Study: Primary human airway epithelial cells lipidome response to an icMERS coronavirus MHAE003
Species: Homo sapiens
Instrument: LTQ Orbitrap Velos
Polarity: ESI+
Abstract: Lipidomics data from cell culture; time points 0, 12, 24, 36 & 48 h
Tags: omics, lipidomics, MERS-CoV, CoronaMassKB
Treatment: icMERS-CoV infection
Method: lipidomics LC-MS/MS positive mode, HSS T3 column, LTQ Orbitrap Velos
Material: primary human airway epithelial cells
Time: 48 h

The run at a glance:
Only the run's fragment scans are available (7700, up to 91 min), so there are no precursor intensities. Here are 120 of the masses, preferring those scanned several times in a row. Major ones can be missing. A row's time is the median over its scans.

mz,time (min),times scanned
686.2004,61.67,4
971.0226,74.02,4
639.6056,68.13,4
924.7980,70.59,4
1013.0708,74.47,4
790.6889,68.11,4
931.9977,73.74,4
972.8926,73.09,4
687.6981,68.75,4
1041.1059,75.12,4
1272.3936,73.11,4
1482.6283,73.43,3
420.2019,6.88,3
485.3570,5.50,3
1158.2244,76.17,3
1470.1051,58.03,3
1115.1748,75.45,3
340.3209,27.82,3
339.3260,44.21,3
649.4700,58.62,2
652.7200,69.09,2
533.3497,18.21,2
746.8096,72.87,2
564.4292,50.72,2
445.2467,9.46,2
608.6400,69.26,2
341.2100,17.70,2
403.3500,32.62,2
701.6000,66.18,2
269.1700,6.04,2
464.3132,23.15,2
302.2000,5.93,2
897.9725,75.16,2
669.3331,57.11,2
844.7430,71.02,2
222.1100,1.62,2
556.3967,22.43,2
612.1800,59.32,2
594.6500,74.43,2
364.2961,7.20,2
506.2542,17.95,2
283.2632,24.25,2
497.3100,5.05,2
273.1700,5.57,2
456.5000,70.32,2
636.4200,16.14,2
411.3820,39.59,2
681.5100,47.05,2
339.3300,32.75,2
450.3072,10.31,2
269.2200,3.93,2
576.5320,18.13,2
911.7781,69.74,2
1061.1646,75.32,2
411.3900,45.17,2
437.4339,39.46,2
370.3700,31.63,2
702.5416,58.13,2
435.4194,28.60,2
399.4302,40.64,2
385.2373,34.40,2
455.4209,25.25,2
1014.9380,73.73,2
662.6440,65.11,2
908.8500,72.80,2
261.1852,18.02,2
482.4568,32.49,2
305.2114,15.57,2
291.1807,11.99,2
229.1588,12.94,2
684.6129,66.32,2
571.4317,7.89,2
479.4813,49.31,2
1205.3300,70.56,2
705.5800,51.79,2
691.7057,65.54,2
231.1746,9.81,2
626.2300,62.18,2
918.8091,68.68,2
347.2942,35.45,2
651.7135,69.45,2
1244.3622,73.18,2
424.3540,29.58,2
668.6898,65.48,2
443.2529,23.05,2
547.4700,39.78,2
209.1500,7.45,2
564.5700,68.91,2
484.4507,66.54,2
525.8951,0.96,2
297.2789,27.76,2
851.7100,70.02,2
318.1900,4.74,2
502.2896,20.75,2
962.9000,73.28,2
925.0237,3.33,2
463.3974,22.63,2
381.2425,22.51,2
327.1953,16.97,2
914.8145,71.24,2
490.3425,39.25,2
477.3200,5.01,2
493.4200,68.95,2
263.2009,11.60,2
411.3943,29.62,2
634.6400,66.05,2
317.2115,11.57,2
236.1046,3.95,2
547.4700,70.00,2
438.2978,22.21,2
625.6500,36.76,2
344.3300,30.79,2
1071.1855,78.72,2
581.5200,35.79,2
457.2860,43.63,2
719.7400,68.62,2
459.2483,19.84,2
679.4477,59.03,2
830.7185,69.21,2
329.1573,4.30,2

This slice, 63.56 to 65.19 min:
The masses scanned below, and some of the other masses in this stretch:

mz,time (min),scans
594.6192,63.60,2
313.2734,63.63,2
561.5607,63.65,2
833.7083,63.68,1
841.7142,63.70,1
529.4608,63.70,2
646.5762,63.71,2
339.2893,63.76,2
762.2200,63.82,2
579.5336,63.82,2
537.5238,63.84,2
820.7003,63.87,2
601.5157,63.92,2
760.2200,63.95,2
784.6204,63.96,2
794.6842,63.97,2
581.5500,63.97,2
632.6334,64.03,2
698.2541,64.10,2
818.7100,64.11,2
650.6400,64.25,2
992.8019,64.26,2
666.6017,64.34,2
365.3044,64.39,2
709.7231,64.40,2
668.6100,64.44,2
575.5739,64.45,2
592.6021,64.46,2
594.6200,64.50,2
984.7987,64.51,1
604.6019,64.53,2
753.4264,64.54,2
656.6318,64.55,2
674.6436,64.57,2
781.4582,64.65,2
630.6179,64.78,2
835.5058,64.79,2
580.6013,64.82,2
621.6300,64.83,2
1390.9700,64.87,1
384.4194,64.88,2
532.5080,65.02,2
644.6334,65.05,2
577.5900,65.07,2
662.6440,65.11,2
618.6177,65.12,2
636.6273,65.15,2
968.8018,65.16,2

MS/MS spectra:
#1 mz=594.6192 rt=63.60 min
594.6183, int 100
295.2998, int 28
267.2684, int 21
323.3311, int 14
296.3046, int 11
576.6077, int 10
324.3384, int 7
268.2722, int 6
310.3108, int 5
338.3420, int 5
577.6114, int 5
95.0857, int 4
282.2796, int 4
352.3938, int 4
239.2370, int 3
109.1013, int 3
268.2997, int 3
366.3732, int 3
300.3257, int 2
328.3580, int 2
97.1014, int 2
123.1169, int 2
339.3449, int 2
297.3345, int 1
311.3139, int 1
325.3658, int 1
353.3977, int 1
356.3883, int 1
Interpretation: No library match. Formula candidates: C39H80NO2+, score 0.90. If right, neutral C39H79NO2, [M+H]+. Under C39H80NO2+: assigned ions: 576.6077 C39H78NO+, 366.3732 C24H48NO+, 352.3938 C24H50N+, 338.3420 C22H44NO+, 328.3580 C21H46NO+, 323.3311 C22H43O+, 310.3108 C20H40NO+, 300.3257 C19H42NO+, 295.2998 C20H39O+, 282.2796 C18H36NO+, 268.2997 C18H38N+, 267.2684 C18H35O+, 239.2370 C16H31O+, 123.1169 C9H15+, 109.1013 C8H13+, 97.1014 C7H13+, 95.0857 C7H11+. Neutral losses: H2O to 576.6077.

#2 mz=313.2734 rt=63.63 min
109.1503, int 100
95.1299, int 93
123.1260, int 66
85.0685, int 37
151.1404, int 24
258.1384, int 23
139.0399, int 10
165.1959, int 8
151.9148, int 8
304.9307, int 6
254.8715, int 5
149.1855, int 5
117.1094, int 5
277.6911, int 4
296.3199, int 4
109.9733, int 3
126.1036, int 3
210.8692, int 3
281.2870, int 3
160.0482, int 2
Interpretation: Composition C19H37O3+; not identified further. A better scan would help confirm this. Some main peaks are unassigned, so the spectrum may be mixed.

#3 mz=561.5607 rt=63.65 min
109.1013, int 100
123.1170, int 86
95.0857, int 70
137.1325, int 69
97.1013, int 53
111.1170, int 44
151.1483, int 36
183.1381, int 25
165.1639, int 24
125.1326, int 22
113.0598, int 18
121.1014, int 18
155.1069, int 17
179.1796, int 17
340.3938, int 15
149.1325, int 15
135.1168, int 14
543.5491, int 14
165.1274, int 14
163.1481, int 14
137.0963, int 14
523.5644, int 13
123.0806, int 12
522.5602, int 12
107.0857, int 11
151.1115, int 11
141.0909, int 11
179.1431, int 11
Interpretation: Tentative composition C38H73O2+. Confidence 0.78.
Fragment ions: 95.0857: C7H11+ | 97.1013: C7H13+ | 107.0857: C8H11+ | 109.1013: C8H13+ | 111.1170: C8H15+ | 113.0598: C6H9O2+ | 121.1014: C9H13+ | 123.0806: C8H11O+ | 123.1170: C9H15+ | 125.1326: C9H17+ | 135.1168: C10H15+ | 137.0963: C9H13O+ | 137.1325: C10H17+ | 141.0909: C8H13O2+ | 149.1325: C11H17+ | 151.1115: C10H15O+ | 151.1483: C11H19+ | 155.1069: C9H15O2+ | 163.1481: C12H19+ | 165.1274: C11H17O+ | 165.1639: C12H21+ | 179.1431: C12H19O+ | 179.1796: C13H23+ | 183.1381: C11H19O2+ | 543.5491: C38H71O+ (loss of H2O)

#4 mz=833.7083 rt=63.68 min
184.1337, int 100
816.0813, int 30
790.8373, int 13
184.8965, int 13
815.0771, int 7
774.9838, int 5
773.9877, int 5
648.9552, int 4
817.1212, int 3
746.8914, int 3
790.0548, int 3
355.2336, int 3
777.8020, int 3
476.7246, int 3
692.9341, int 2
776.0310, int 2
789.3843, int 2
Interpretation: Tentative composition C47H98N2O7P+. A better scan would help confirm this. Confidence 0.79.
Fragment ions: 184.1337: C10H18NO2+

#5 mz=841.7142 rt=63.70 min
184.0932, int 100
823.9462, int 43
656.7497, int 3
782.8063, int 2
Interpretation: Composition C49H98N2O6P+; not identified further. This ion alone may not settle the call.

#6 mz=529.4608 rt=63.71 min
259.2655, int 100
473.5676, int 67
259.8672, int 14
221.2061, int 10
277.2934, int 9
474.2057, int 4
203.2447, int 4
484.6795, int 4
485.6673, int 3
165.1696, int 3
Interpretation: Composition C35H61O3+; not identified further. A better scan would help confirm this.

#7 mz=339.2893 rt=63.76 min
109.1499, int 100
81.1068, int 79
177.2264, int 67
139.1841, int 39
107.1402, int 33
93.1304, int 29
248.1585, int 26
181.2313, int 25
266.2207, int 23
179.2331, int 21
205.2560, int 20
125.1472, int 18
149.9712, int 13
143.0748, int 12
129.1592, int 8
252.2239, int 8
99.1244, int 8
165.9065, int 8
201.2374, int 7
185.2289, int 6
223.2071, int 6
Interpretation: Composition C21H39O3+; not identified further. A better scan would help confirm this. Some main peaks are unassigned, so the spectrum may be mixed.

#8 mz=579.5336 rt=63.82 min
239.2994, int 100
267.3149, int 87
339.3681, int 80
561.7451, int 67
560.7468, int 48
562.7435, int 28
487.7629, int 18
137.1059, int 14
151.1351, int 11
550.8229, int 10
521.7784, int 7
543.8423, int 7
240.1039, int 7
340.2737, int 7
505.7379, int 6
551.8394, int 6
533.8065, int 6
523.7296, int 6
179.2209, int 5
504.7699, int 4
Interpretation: Composition C37H71O4+; not identified further. A better scan would help confirm this.

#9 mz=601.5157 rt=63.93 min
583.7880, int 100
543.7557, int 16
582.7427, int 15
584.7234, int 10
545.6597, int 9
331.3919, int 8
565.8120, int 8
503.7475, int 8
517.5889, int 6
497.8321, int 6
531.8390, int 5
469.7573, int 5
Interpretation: Composition C39H69O4+; not identified further. A better scan would help confirm this.

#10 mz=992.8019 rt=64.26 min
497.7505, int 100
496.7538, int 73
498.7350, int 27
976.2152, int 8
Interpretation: Tentative composition C59H111NO8P+. Some main peaks are unassigned, so the spectrum may be mixed.

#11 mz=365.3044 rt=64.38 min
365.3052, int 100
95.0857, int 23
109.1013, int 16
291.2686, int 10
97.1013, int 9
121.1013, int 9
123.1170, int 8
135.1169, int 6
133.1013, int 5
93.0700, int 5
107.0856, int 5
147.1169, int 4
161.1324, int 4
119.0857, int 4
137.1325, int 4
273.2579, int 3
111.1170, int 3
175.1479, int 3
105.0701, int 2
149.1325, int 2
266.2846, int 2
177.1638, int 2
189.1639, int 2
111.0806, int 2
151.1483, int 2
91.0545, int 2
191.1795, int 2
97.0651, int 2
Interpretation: Composition C23H41O3+; not identified further. Confidence 1.00. Class: Glycerolipids.
Fragment ions: 91.0545: C7H7+ | 93.0700: C7H9+ | 95.0857: C7H11+ | 97.0651: C6H9O+ | 97.1013: C7H13+ | 105.0701: C8H9+ | 107.0856: C8H11+ | 109.1013: C8H13+ | 111.0806: C7H11O+ | 111.1170: C8H15+ | 119.0857: C9H11+ | 121.1013: C9H13+ | 123.1170: C9H15+ | 133.1013: C10H13+ | 135.1169: C10H15+ | 137.1325: C10H17+ | 147.1169: C11H15+ | 149.1325: C11H17+ | 151.1483: C11H19+ | 161.1324: C12H17+ | 175.1479: C13H19+ | 177.1638: C13H21+ | 189.1639: C14H21+ | 191.1795: C14H23+ | 273.2579: C20H33+ (loss of C3H8O3) | 291.2686: C20H35O+ (loss of C3H6O2) | 365.3052: C23H41O3+ precursor

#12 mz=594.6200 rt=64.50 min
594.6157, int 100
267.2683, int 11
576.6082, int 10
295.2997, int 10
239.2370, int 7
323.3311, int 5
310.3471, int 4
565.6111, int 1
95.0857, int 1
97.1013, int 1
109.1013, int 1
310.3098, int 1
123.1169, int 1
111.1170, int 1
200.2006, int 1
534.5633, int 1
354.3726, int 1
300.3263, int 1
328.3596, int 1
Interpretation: Level 4: C39H79NO2 | [M+H]+.
Fragment ions: 95.0857: C7H11+ | 97.1013: C7H13+ | 109.1013: C8H13+ | 111.1170: C8H15+ | 123.1169: C9H15+ | 200.2006: C12H26NO+ | 239.2370: C16H31O+ | 267.2683: C18H35O+ | 295.2997: C20H39O+ | 300.3263: C19H42NO+ | 310.3098: C20H40NO+ | 310.3471: C21H44N+ | 323.3311: C22H43O+ | 328.3596: C21H46NO+ | 354.3726: C23H48NO+ | 534.5633: C36H72NO+ (loss of C3H8O) | 576.6082: C39H78NO+ (loss of H2O) | 594.6157: C39H80NO2+ precursor

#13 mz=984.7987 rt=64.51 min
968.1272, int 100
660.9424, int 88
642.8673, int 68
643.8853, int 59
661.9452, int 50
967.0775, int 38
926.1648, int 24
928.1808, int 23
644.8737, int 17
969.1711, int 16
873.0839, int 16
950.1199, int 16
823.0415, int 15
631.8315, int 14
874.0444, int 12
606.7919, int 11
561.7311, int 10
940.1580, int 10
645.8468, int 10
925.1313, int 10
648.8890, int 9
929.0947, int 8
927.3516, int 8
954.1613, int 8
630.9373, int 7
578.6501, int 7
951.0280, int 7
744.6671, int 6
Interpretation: Tentative composition C64H106NO6+. Some main peaks are unassigned, so the spectrum may be mixed.

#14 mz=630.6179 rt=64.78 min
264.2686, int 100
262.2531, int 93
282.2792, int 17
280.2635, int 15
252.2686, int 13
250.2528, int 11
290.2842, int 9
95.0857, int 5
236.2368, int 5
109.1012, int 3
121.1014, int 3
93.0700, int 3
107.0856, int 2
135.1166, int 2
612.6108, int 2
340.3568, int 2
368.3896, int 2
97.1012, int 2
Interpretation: ceramide; Cer 42:2;O2; C42H81NO3; [M+H-H2O]+.
Fragment ions: 95.0857: C7H11+ | 236.2368: C16H30N+ | 250.2528: C17H32N+ | 252.2686: C17H34N+ | 262.2531: C18H32N+ | 264.2686: C18H34N+ | 280.2635: C18H34NO+ | 282.2792: C18H36NO+ | 290.2842: C20H36N+

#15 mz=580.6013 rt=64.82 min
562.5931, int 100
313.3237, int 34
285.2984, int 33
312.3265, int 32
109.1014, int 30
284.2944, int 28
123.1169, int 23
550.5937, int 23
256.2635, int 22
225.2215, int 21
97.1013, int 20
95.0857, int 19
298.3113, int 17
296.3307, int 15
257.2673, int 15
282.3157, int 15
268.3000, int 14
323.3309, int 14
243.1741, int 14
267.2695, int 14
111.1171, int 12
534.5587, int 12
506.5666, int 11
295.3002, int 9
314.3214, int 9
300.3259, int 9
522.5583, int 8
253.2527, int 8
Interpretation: Likely formula C38H77NO2 ([M+H]+, ion C38H78NO2+). Confidence 0.96.
Fragment ions: 95.0857: C7H11+ | 97.1013: C7H13+ | 109.1014: C8H13+ | 111.1171: C8H15+ | 123.1169: C9H15+ | 225.2215: C15H29O+ | 253.2527: C17H33O+ | 256.2635: C16H34NO+ | 267.2695: C18H35O+ | 268.3000: C18H38N+ | 282.3157: C19H40N+ | 284.2944: C18H38NO+ | 295.3002: C20H39O+ | 296.3307: C20H42N+ | 298.3113: C19H40NO+ | 300.3259: C19H42NO+ | 312.3265: C20H42NO+ | 323.3309: C22H43O+ | 506.5666: C35H72N+ (loss of C3H6O2) | 522.5583: C35H72NO+ (loss of C3H6O) | 534.5587: C36H72NO+ (loss of C2H6O) | 550.5937: C37H76NO+ (loss of CH2O) | 562.5931: C38H76NO+ (loss of H2O)

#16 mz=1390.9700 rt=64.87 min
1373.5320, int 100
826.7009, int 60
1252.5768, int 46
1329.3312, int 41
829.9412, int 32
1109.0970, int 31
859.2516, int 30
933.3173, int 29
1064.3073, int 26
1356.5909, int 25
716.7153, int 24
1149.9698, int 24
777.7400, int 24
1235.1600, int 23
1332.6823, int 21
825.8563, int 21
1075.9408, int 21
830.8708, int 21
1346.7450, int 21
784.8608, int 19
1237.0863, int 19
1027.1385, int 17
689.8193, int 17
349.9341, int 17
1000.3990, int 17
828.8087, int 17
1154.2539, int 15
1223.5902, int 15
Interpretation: Tentative composition C75H142NO17P2+. This ion alone may not settle the call. Some main peaks are unassigned, so the spectrum may be mixed.

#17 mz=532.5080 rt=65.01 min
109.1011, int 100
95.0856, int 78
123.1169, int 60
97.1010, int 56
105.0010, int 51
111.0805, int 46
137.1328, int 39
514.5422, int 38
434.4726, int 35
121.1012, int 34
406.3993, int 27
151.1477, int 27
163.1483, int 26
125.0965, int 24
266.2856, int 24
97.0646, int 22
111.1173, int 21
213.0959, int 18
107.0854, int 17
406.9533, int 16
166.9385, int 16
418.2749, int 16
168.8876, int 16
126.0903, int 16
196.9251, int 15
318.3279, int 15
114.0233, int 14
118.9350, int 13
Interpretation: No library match. Formula candidates: C35H66NO2+, score 0.51. Under C35H66NO2+: assigned ions: 434.4726 C30H60N+, 266.2856 C18H36N+, 163.1483 C12H19+, 151.1477 C11H19+, 137.1328 C10H17+, 126.0903 C7H12NO+, 125.0965 C8H13O+, 123.1169 C9H15+, 121.1012 C9H13+, 111.1173 C8H15+, 111.0805 C7H11O+, 109.1011 C8H13+, 107.0854 C8H11+, 97.1010 C7H13+, 97.0646 C6H9O+, 95.0856 C7H11+.

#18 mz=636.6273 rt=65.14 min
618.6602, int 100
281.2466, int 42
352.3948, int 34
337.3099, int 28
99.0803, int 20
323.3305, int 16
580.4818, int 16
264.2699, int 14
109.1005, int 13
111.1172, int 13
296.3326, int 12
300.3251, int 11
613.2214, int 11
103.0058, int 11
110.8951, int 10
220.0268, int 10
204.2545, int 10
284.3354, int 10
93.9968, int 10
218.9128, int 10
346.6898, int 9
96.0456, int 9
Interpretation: Tentative composition C41H82NO3+. Confidence 0.60.
Fragment ions: 96.0456: C5H6NO+ | 99.0803: C6H11O+ | 109.1005: C8H13+ | 111.1172: C8H15+ | 264.2699: C18H34N+ | 281.2466: C18H33O2+ | 296.3326: C20H42N+ | 300.3251: C19H42NO+ | 323.3305: C22H43O+ | 337.3099: C22H41O2+ | 352.3948: C24H50N+

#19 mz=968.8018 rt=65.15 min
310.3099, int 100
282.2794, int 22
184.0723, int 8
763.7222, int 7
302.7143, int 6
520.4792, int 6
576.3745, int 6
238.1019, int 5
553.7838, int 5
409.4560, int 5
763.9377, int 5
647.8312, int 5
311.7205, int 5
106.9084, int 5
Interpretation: Tentatively CCCCC=CCCCCCCCC(=O)OC(COC=CCCCCCCCCCCCCCCCCCC)COP(=O)(O)OCCNC(=O)CCCCCCCCCCCCCCCCC or a related isomer (C57H110NO8P, [M+H]+). Confidence 0.50.
Fragment ions: 184.0723: C5H15NO4P+ | 282.2794: C18H36NO+ | 310.3099: C20H40NO+ | 763.7222: C49H95O5+

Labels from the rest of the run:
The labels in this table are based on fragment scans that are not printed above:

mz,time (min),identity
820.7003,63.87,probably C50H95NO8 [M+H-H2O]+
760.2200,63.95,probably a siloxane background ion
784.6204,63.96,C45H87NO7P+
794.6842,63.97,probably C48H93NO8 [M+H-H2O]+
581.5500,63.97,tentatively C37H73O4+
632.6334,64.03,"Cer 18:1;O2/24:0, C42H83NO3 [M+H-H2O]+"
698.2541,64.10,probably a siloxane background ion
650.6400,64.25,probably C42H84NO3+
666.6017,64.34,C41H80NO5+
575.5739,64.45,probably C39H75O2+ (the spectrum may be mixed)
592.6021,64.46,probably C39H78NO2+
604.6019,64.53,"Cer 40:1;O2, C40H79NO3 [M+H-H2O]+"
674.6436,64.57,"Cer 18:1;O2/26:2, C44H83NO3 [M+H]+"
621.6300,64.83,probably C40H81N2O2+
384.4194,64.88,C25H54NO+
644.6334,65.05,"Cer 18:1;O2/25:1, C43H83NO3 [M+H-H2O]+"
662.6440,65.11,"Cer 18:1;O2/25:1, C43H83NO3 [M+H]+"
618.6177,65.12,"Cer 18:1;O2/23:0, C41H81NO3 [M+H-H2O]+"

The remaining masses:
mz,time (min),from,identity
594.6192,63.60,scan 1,unassigned
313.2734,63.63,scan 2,probably C19H37O3+ (the spectrum may be mixed)
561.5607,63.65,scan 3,tentatively C38H73O2+
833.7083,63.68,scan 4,tentatively C47H98N2O7P+
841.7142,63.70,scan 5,probably C49H98N2O6P+
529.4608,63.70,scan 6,probably C35H61O3+
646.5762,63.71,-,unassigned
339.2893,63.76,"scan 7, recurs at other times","probably C21H39O3+ (the spectrum may be mixed) (perhaps background, or a peak's tail)"
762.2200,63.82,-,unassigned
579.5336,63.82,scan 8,probably C37H71O4+
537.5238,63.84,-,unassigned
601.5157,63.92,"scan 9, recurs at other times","probably C39H69O4+ (perhaps background, or a peak's tail)"
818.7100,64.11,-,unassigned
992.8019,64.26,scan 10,tentatively C59H111NO8P+ (the spectrum may be mixed)
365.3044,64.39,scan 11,C23H41O3+
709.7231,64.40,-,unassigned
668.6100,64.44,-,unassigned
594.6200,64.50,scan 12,probably C39H79NO2 [M+H]+
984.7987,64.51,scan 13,tentatively C64H106NO6+ (the spectrum may be mixed)
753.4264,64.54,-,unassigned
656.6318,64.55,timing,probably [M+H-H2O]+ of the molecule that gives 674.6436 (Cer 18:1;O2/26:2)
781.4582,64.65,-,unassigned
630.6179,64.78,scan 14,"Cer 42:2;O2, C42H81NO3 [M+H-H2O]+"
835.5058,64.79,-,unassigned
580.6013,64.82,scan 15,probably C38H77NO2 [M+H]+
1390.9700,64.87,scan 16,tentatively C75H142NO17P2+ (the spectrum may be mixed)
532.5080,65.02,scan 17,unassigned
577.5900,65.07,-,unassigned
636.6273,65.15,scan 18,tentatively C41H82NO3+
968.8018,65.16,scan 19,"tentatively CCCCC=CCCCCCCCC(=O)OC(COC=CCCCCCCCCCCCCCCCCCC)COP(=O)(O)OCCNC(=O)CCCCCCCCCCCCCCCCC or an isomer, C57H110NO8P [M+H]+"

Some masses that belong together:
- At 64.57 min, 2 masses probably come from one molecule, Cer 18:1;O2/26:2 (C44H83NO3): 674.6436 [M+H]+ and 656.6318 [M+H-H2O]+.